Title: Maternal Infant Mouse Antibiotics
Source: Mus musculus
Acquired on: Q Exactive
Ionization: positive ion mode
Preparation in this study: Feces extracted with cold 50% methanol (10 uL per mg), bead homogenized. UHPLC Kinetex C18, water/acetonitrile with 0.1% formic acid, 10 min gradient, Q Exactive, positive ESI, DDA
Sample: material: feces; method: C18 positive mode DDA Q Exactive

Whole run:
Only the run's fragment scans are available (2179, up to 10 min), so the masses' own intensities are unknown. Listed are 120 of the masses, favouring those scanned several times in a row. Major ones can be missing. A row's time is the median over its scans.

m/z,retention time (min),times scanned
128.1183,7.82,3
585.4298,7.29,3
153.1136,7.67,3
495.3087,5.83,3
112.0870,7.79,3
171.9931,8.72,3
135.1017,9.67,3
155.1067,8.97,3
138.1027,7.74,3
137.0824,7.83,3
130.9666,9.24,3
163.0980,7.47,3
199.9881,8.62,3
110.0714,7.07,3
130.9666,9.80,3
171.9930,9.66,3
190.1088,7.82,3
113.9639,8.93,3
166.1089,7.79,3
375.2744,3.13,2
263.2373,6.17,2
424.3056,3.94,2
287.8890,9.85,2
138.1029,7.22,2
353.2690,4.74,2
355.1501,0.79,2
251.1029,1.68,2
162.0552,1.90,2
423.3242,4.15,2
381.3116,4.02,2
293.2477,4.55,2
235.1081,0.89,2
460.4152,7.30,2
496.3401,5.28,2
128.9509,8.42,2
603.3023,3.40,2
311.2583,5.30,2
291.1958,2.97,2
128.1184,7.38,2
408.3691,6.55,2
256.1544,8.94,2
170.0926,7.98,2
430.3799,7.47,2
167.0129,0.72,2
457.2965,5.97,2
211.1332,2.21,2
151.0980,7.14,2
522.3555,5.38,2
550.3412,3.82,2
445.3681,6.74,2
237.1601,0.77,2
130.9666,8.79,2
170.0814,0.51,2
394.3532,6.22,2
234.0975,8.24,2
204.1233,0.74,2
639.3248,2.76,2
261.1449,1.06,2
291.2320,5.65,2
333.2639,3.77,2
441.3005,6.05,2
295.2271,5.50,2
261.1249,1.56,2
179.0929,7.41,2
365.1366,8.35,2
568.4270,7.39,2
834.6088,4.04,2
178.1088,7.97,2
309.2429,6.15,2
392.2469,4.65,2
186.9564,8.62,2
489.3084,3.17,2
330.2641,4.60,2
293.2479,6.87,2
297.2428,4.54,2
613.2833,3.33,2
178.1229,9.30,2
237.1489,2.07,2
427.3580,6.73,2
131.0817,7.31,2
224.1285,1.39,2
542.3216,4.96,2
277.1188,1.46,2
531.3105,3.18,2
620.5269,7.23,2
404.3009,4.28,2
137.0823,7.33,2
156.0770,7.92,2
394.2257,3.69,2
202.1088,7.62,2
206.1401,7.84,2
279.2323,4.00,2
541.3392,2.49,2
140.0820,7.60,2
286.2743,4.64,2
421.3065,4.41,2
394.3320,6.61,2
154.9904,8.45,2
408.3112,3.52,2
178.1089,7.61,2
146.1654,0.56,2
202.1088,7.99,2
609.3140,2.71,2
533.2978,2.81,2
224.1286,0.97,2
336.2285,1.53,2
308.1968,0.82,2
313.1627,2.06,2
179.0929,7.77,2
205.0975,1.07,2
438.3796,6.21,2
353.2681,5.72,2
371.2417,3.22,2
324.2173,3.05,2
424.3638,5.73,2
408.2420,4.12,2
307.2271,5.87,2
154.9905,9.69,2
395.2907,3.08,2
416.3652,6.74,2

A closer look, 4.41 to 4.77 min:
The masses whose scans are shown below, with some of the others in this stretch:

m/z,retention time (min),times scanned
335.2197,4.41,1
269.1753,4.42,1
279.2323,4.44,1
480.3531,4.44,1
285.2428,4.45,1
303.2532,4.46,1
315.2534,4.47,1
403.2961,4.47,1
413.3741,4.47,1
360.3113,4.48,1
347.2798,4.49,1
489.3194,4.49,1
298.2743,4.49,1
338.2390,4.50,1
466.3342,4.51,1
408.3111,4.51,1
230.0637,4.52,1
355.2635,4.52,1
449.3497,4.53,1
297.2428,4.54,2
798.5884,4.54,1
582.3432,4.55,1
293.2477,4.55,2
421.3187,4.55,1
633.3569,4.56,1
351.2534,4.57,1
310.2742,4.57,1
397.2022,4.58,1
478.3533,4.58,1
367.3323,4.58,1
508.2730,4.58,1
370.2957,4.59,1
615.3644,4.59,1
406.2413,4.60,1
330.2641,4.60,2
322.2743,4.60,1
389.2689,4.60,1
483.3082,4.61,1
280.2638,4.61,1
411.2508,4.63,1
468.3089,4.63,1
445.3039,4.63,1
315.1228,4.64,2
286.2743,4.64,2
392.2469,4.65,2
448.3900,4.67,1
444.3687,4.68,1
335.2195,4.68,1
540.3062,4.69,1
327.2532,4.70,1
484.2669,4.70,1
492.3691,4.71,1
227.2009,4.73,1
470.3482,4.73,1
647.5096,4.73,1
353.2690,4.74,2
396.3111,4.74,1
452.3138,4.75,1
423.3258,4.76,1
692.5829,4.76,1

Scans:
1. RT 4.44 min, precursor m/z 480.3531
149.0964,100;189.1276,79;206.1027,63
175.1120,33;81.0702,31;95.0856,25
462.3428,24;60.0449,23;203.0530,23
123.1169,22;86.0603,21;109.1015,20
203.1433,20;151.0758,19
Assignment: Best ion formula, uncertain: C24H50NO8+. This scan alone may not settle the call.
Assigned peaks:
462.3428 C24H48NO7+
206.1027 C8H16NO5+
203.1433 C14H19O+
189.1276 C13H17O+
175.1120 C12H15O+
151.0758 C9H11O2+
149.0964 C10H13O+
123.1169 C9H15+
109.1015 C8H13+
95.0856 C7H11+
86.0603 C4H8NO+
81.0702 C6H9+
60.0449 C2H6NO+

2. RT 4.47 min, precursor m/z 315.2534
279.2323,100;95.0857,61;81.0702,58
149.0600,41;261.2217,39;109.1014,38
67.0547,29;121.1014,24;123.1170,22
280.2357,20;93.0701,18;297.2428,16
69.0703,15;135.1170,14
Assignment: Tentatively the lipid FA 18:1;O2 (C18H34O4, [M+H]+).
Assigned peaks:
297.2428 C18H33O3+
279.2323 C18H31O2+
261.2217 C18H29O+
135.1170 C10H15+
123.1170 C9H15+
109.1014 C8H13+
95.0857 C7H11+
93.0701 C7H9+
81.0702 C6H9+
69.0703 C5H9+
67.0547 C5H7+

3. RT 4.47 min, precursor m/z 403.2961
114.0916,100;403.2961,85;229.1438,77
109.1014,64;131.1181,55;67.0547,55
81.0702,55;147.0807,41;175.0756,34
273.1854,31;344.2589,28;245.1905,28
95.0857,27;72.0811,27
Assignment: Best ion formula, uncertain: C24H39N2O3+.
Assigned peaks:
403.2961 precursor
344.2589 C22H34NO2+
273.1854 C18H25O2+
245.1905 C17H25O+
175.0756 C11H11O2+
147.0807 C10H11O+
131.1181 C6H15N2O+
114.0916 C6H12NO+
109.1014 C8H13+
95.0857 C7H11+
81.0702 C6H9+
72.0811 C4H10N+
67.0547 C5H7+

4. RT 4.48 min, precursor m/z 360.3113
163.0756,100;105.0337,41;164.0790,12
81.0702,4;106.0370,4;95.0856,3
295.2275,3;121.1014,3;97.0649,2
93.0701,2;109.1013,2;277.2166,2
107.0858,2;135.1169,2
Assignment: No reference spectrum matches. Ranked ion formulas (unconfirmed): C20H42NO4+, score 0.66. The first would be C20H38O4 as [M+NH4]+.

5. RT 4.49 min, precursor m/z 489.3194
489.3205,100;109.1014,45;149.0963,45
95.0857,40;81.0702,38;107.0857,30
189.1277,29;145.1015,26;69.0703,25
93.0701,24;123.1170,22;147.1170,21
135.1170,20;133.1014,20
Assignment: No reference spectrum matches. Formula: undetermined. Low-mass fragments fit 149.0963 C10H13O+, 147.1170 C11H15+, 145.1015 C11H13+, 135.1170 C10H15+, 133.1014 C10H13+, 123.1170 C9H15+, 109.1014 C8H13+, 107.0857 C8H11+, 95.0857 C7H11+, 93.0701 C7H9+, 81.0702 C6H9+, 69.0703 C5H9+.

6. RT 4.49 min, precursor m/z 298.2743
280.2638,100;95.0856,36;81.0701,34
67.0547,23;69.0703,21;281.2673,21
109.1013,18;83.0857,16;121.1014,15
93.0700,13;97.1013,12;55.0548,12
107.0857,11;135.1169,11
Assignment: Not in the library, but it fragments like SPB 17:1;O2 offset by +12.0000 = +C. That gives C18H35NO2 ([M+H]+). The formula is firmer than the structure.
Assigned peaks:
280.2638 C18H34NO+
135.1169 C10H15+
109.1013 C8H13+
107.0857 C8H11+
97.1013 C7H13+
95.0856 C7H11+
93.0700 C7H9+
83.0857 C6H11+
81.0701 C6H9+
69.0703 C5H9+
67.0547 C5H7+
55.0548 C4H7+

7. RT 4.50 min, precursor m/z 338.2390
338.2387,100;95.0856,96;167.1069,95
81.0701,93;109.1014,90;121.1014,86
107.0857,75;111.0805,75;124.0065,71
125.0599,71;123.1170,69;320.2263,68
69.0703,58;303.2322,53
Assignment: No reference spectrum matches. Formula: undetermined. Low-mass fragments fit 125.0599 C7H9O2+, 123.1170 C9H15+, 111.0805 C7H11O+, 109.1014 C8H13+, 107.0857 C8H11+, 95.0856 C7H11+, 81.0701 C6H9+, 69.0703 C5H9+.

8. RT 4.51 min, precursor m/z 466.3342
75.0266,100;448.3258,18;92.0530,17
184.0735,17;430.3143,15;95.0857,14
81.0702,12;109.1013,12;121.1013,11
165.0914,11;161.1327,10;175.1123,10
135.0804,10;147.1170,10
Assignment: Ion C27H48NO3S+, likely [M+H]+ of C27H47NO3S; structure open. Class: Steroids and steroid derivatives. This scan alone may not settle the call.
Assigned peaks:
448.3258 C27H46NO2S+
430.3143 C27H44NOS+
175.1123 C12H15O+
165.0914 C10H13O2+
161.1327 C12H17+
147.1170 C11H15+
135.0804 C9H11O+
109.1013 C8H13+
95.0857 C7H11+
92.0530 C3H10NS+
81.0702 C6H9+
75.0266 C3H7S+
Candidates for C27H47NO3S [M+H]+, with the chance of each:
CSCCNC(=O)CCC(C)C1CCC2C3CCC4CC(O)CCC4(C)C3CC(O)C12C, p=0.12
CSCCNC(=O)CCC(C)C1CCC2C3C(O)CC4CC(O)CCC4(C)C3CCC12C, p=0.08
other, p=0.80

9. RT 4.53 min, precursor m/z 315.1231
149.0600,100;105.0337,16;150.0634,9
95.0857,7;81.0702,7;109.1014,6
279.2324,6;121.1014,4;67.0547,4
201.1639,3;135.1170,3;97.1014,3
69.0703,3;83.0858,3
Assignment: [M+H]+ of C18H18O5, probably Diethylene glycol dibenzoate, O=C(OCCOCCOC(=O)c1ccccc1)c1ccccc1.
Assigned peaks:
149.0600 C9H9O2+ (*CCOC(=O)c1ccccc1)
109.1014 C8H13+
105.0337 C7H5O+ benzoyl
95.0857 C7H11+
81.0702 C6H9+
Candidates for C18H18O5 [M+H]+, with the chance of each:
Diethylene glycol dibenzoate, O=C(OCCOCCOC(=O)c1ccccc1)c1ccccc1, p=0.80
other, p=0.20

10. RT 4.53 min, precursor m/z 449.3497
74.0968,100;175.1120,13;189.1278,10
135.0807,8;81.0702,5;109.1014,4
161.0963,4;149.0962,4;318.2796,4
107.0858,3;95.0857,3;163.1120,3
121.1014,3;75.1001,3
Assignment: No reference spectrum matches. Ranked ion formulas (unconfirmed): C25H45N4O3+, score 0.27. Low-mass fragments fit 135.0807 C9H11O+, 74.0968 C4H12N+.

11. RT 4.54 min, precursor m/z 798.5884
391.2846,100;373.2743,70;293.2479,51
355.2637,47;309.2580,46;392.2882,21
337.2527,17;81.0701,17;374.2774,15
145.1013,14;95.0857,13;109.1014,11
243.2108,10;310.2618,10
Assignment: Likely 12-Ketolithocholic acid, CC(CCC(=O)O)C1CCC2C3CCC4CC(O)CCC4(C)C3CC(=O)C12C or a close isomer (C24H38O4, [2M+NH4]+). Another ion of the same compound would help confirm this.
Assigned peaks:
391.2846 C24H39O4+
373.2743 C24H37O3+
355.2637 C24H35O2+
337.2527 C24H33O+
309.2580 C23H33+
293.2479 C19H33O2+
243.2108 C18H27+
145.1013 C11H13+
109.1014 C8H13+
95.0857 C7H11+
81.0701 C6H9+

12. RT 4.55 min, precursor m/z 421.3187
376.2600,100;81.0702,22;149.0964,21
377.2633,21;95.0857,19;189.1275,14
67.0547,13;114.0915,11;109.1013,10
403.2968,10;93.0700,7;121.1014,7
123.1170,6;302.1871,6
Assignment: Best ion formula, uncertain: C23H41N4O3+. This scan alone may not settle the call.
Assigned peaks:
376.2600 C21H34N3O3+
189.1275 C13H17O+
149.0964 C10H13O+
123.1170 C9H15+
114.0915 C6H12NO+
109.1013 C8H13+
95.0857 C7H11+
93.0700 C7H9+
81.0702 C6H9+
67.0547 C5H7+

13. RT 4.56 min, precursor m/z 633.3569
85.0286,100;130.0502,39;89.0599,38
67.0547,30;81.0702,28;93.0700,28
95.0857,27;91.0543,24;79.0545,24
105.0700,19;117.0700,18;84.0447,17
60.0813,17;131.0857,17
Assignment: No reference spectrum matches. Ranked ion formulas (unconfirmed): C34H53N2O7S+, score 0.33. Low-mass fragments fit 131.0857 C10H11+, 130.0502 C5H8NO3+, 117.0700 C9H9+, 105.0700 C8H9+, 95.0857 C7H11+, 93.0700 C7H9+, 91.0543 C7H7+, 89.0599 C4H9O2+, 85.0286 C4H5O2+, 84.0447 C4H6NO+, 81.0702 C6H9+, 79.0545 C6H7+, 67.0547 C5H7+, 60.0813 C3H10N+.

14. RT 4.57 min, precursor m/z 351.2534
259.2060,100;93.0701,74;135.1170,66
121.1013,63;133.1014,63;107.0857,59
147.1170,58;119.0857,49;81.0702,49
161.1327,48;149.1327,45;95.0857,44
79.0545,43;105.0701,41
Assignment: Tentatively the lipid MG 18:4 (C21H34O4, [M+H]+).
Assigned peaks:
259.2060 C18H27O+
161.1327 C12H17+
149.1327 C11H17+
147.1170 C11H15+
135.1170 C10H15+
133.1014 C10H13+
119.0857 C9H11+
107.0857 C8H11+
105.0701 C8H9+
95.0857 C7H11+
93.0701 C7H9+
81.0702 C6H9+
79.0545 C6H7+

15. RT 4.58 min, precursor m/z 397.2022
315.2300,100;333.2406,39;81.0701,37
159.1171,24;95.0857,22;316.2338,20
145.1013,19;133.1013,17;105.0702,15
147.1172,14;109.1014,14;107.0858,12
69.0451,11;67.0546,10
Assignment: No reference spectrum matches. Ranked ion formulas (unconfirmed): C17H29N6O3S+, score 0.27. Low-mass fragments fit 159.1171 C12H15+, 147.1172 C11H15+, 145.1013 C11H13+, 133.1013 C10H13+, 109.1014 C8H13+, 107.0858 C8H11+, 105.0702 C8H9+, 95.0857 C7H11+, 81.0701 C6H9+, 69.0451 C3H5N2+, 67.0546 C5H7+.

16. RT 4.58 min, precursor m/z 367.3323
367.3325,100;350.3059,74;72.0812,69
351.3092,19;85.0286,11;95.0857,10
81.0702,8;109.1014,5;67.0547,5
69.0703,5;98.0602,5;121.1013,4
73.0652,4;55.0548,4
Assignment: Tentatively the lipid FA 18:2;O amide of putrescine (C22H42N2O2, [M+H]+).
Assigned peaks:
367.3325 precursor
350.3059 C22H40NO2+
109.1014 C8H13+
98.0602 C5H8NO+
95.0857 C7H11+
85.0286 C4H5O2+
81.0702 C6H9+
73.0652 C4H9O+
72.0812 C4H10N+
69.0703 C5H9+
67.0547 C5H7+
55.0548 C4H7+

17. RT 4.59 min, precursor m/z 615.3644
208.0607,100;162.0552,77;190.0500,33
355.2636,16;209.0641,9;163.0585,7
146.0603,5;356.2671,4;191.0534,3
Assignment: Best ion formula, uncertain: C34H51N2O8+.
Assigned peaks:
355.2636 C24H35O2+
208.0607 C10H10NO4+
190.0500 C10H8NO3+
162.0552 C9H8NO2+
146.0603 C9H8NO+

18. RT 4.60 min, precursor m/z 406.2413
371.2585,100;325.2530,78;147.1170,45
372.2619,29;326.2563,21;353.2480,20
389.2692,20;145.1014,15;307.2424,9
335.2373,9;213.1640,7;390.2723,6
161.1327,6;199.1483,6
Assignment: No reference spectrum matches. Formula: undetermined. Low-mass fragments fit 161.1327 C12H17+, 147.1170 C11H15+, 145.1014 C11H13+.

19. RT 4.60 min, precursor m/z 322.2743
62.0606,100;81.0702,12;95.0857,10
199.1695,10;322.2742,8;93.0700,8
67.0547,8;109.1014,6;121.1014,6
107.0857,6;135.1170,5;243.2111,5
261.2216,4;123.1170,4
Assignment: Tentatively the lipid NAE 18:3 (C20H35NO2, [M+H]+).
Assigned peaks:
322.2742 precursor
261.2216 C18H29O+
243.2111 C18H27+
199.1695 C12H23O2+
135.1170 C10H15+
123.1170 C9H15+
109.1014 C8H13+
107.0857 C8H11+
95.0857 C7H11+
93.0700 C7H9+
81.0702 C6H9+
67.0547 C5H7+
62.0606 C2H8NO+

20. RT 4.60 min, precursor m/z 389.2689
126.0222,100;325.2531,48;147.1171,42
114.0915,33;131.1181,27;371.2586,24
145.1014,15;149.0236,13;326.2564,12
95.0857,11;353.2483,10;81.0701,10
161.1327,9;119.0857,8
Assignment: Ion C24H37O4+, likely [M+H]+ of C24H36O4; structure open. Much of the strong signal is not assigned to this ion.

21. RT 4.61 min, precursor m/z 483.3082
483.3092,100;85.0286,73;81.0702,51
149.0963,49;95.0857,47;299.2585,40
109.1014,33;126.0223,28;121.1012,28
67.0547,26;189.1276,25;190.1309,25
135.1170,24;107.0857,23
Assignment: Ion C28H44NaO5+, likely [M+Na]+ of C28H44O5; structure open. Another ion of the same compound would help confirm this.
Assigned peaks:
483.3092 precursor
299.2585 C18H35O3+
189.1276 C13H17O+
149.0963 C10H13O+
135.1170 C10H15+
109.1014 C8H13+
107.0857 C8H11+
95.0857 C7H11+
85.0286 C4H5O2+
81.0702 C6H9+
67.0547 C5H7+

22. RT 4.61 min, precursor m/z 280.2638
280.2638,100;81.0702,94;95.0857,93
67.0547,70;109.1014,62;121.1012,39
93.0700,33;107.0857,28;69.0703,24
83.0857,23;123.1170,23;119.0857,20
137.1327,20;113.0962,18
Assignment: Composition C18H34NO+; not identified further. Class: Fatty Acyls.
Assigned peaks:
280.2638 precursor
137.1327 C10H17+
123.1170 C9H15+
119.0857 C9H11+
113.0962 C7H13O+
109.1014 C8H13+
107.0857 C8H11+
95.0857 C7H11+
93.0700 C7H9+
83.0857 C6H11+
81.0702 C6H9+
69.0703 C5H9+
67.0547 C5H7+

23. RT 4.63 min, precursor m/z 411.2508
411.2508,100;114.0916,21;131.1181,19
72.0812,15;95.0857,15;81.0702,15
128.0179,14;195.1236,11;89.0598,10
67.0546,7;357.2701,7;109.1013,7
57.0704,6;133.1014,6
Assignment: Elutes with scan 20, and the two masses fit one molecule, C24H36O4, as [M+H]+ there and [M+Na]+ here. That would make the ion C24H36NaO4+.
Assigned peaks:
411.2508 precursor
133.1014 C10H13+
109.1013 C8H13+
95.0857 C7H11+
81.0702 C6H9+
67.0546 C5H7+
57.0704 C4H9+
Candidates for C24H36O4 [M+Na]+, with the chance of each:
3,12-Diketocholanic acid, CC(CCC(=O)O)C1CCC2C3CCC4CC(=O)CCC4(C)C3CC(=O)C12C, p=0.08
7alpha-hydroxy-3-oxochol-4-en-24-oate, CC(CCC(=O)O)C1CCC2C3C(O)CC4=CC(=O)CCC4(C)C3CCC12C, p=0.03
other, p=0.89

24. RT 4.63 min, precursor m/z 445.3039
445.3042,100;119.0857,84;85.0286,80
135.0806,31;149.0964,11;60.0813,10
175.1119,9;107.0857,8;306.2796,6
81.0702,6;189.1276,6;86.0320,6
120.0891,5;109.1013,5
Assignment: Best ion formula, uncertain: C24H42N2NaO4+. Another ion of the same compound would help confirm this.
Assigned peaks:
445.3042 precursor
306.2796 C20H36NO+
189.1276 C13H17O+
175.1119 C12H15O+
149.0964 C10H13O+
135.0806 C9H11O+
119.0857 C9H11+
109.1013 C8H13+
107.0857 C8H11+
85.0286 C4H5O2+
81.0702 C6H9+
60.0813 C3H10N+

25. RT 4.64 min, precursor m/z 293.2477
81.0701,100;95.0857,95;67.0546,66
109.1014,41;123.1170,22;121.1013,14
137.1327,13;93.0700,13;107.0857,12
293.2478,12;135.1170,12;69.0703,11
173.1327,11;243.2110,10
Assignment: Tentatively the lipid FA 18:3 methyl ester (C19H32O2, [M+H]+).
Assigned peaks:
293.2478 precursor
243.2110 C18H27+
137.1327 C10H17+
135.1170 C10H15+
123.1170 C9H15+
109.1014 C8H13+
107.0857 C8H11+
95.0857 C7H11+
93.0700 C7H9+
81.0701 C6H9+
69.0703 C5H9+
67.0546 C5H7+

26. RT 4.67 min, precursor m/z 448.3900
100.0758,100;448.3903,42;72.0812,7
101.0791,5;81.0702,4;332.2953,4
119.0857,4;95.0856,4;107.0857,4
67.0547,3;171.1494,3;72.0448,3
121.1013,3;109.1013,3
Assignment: C27H50N3O2+ fits the precursor's mass; [M+H]+ of C27H49N3O2. Structure not assigned.
Assigned peaks:
448.3903 precursor
100.0758 C5H10NO+
81.0702 C6H9+
72.0812 C4H10N+

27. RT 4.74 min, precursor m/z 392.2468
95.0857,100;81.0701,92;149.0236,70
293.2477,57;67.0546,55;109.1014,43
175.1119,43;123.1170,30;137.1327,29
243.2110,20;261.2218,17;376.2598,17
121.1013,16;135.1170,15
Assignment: Ion C19H38NO5S+, likely [M+NH4]+ of C19H34O5S; structure open.
Assigned peaks:
293.2477 C19H33O2+
261.2218 C18H29O+
243.2110 C18H27+
175.1119 C12H15O+
149.0236 C8H5O3+
137.1327 C10H17+
135.1170 C10H15+
123.1170 C9H15+
109.1014 C8H13+
95.0857 C7H11+
81.0701 C6H9+
67.0546 C5H7+

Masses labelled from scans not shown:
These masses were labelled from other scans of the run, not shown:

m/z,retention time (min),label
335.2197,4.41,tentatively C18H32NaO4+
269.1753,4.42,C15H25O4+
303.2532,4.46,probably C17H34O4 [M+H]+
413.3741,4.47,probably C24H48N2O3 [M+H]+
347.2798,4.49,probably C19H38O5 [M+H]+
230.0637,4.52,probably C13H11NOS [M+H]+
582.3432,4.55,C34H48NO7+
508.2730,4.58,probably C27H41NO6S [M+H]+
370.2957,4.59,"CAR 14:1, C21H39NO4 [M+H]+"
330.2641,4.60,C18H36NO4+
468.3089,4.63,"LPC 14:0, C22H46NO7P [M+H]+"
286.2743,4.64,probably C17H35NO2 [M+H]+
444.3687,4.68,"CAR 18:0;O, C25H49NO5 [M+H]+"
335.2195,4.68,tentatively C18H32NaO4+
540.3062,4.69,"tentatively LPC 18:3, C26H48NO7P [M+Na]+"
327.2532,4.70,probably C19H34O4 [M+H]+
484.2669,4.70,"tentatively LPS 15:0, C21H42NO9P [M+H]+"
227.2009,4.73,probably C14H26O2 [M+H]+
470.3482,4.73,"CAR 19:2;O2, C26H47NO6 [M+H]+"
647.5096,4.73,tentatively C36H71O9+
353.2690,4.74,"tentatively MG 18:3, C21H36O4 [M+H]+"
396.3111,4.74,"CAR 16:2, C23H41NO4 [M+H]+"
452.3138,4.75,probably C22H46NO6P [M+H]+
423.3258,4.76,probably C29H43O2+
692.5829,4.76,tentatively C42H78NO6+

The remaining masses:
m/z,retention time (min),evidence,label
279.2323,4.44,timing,probably [M+H-2H2O]+ of the molecule that gives 315.2534 (tentatively FA 18:1;O2)
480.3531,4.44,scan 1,tentatively C24H50NO8+
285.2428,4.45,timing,probably [M+H-H2O]+ of the molecule that gives 303.2532 (C17H34O4)
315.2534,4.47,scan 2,"tentatively FA 18:1;O2, C18H34O4 [M+H]+"
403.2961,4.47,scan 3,tentatively C24H39N2O3+
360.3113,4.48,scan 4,unknown
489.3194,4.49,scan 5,unknown
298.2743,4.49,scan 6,probably C18H35NO2 [M+H]+
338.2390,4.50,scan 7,unknown
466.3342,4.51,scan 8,probably C27H47NO3S [M+H]+
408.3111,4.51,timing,probably [M+NH4]+ of the molecule that gives 798.5884 (likely 12-Ketolithocholic acid or an isomer)
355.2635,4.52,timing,probably [M+H-2H2O]+ of the molecule that gives 798.5884 (likely 12-Ketolithocholic acid or an isomer)
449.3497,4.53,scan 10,unknown
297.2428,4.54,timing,probably [M+H-H2O]+ of the molecule that gives 315.2534 (tentatively FA 18:1;O2)
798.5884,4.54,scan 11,"likely 12-Ketolithocholic acid or an isomer, C24H38O4 [2M+NH4]+"
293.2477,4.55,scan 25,"tentatively FA 18:3 methyl ester, C19H32O2 [M+H]+"
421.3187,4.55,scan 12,tentatively C23H41N4O3+
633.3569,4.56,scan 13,unknown
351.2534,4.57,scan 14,"tentatively MG 18:4, C21H34O4 [M+H]+"
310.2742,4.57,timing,probably [M+NH4]+ of the molecule that gives 293.2477 (tentatively FA 18:3 methyl ester)
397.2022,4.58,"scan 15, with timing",probably [M+Na]+ of the molecule that gives 392.2469 (C19H34O5S)
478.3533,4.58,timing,probably [M+NH4]+ of the molecule that gives 483.3082 (C28H44O5)
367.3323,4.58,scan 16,"tentatively FA 18:2;O amide of putrescine, C22H42N2O2 [M+H]+"
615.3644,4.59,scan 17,tentatively C34H51N2O8+
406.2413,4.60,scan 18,unknown
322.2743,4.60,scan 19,"tentatively NAE 18:3, C20H35NO2 [M+H]+"
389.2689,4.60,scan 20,probably C24H36O4 [M+H]+ (the spectrum may be mixed)
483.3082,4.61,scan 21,probably C28H44O5 [M+Na]+
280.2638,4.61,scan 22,C18H34NO+
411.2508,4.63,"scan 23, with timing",probably [M+Na]+ of the molecule that gives 389.2689 (C24H36O4)
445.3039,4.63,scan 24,tentatively C24H42N2NaO4+
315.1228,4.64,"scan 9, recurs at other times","likely Diethylene glycol dibenzoate, C18H18O5 [M+H]+, usually a lab contaminant (perhaps background, or a peak's tail)"
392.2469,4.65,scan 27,probably C19H34O5S [M+NH4]+
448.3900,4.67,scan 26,probably C27H49N3O2 [M+H]+
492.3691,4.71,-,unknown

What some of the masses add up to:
- At 4.46 min, 2 masses probably come from one molecule, C17H34O4: 303.2532 [M+H]+ and 285.2428 [M+H-H2O]+.
- At 4.47 min, 3 masses probably come from one molecule, tentatively FA 18:1;O2 (C18H34O4): 315.2534 [M+H]+, 297.2428 [M+H-H2O]+ and 279.2323 [M+H-2H2O]+.
- At 4.54 min, 3 masses probably come from one molecule, likely 12-Ketolithocholic acid or an isomer (C24H38O4): 798.5884 [2M+NH4]+, 408.3111 [M+NH4]+ and 355.2635 [M+H-2H2O]+.
- At 4.55 min, 2 masses probably come from one molecule, tentatively FA 18:3 methyl ester (C19H32O2): 293.2477 [M+H]+ and 310.2742 [M+NH4]+.
- At 4.60 min, 2 masses probably come from one molecule, C24H36O4: 389.2689 [M+H]+ and 411.2508 [M+Na]+.
- At 4.61 min, 2 masses probably come from one molecule, C28H44O5: 483.3082 [M+Na]+ and 478.3533 [M+NH4]+.
- At 4.65 min, 2 masses probably come from one molecule, C19H34O5S: 392.2469 [M+NH4]+ and 397.2022 [M+Na]+.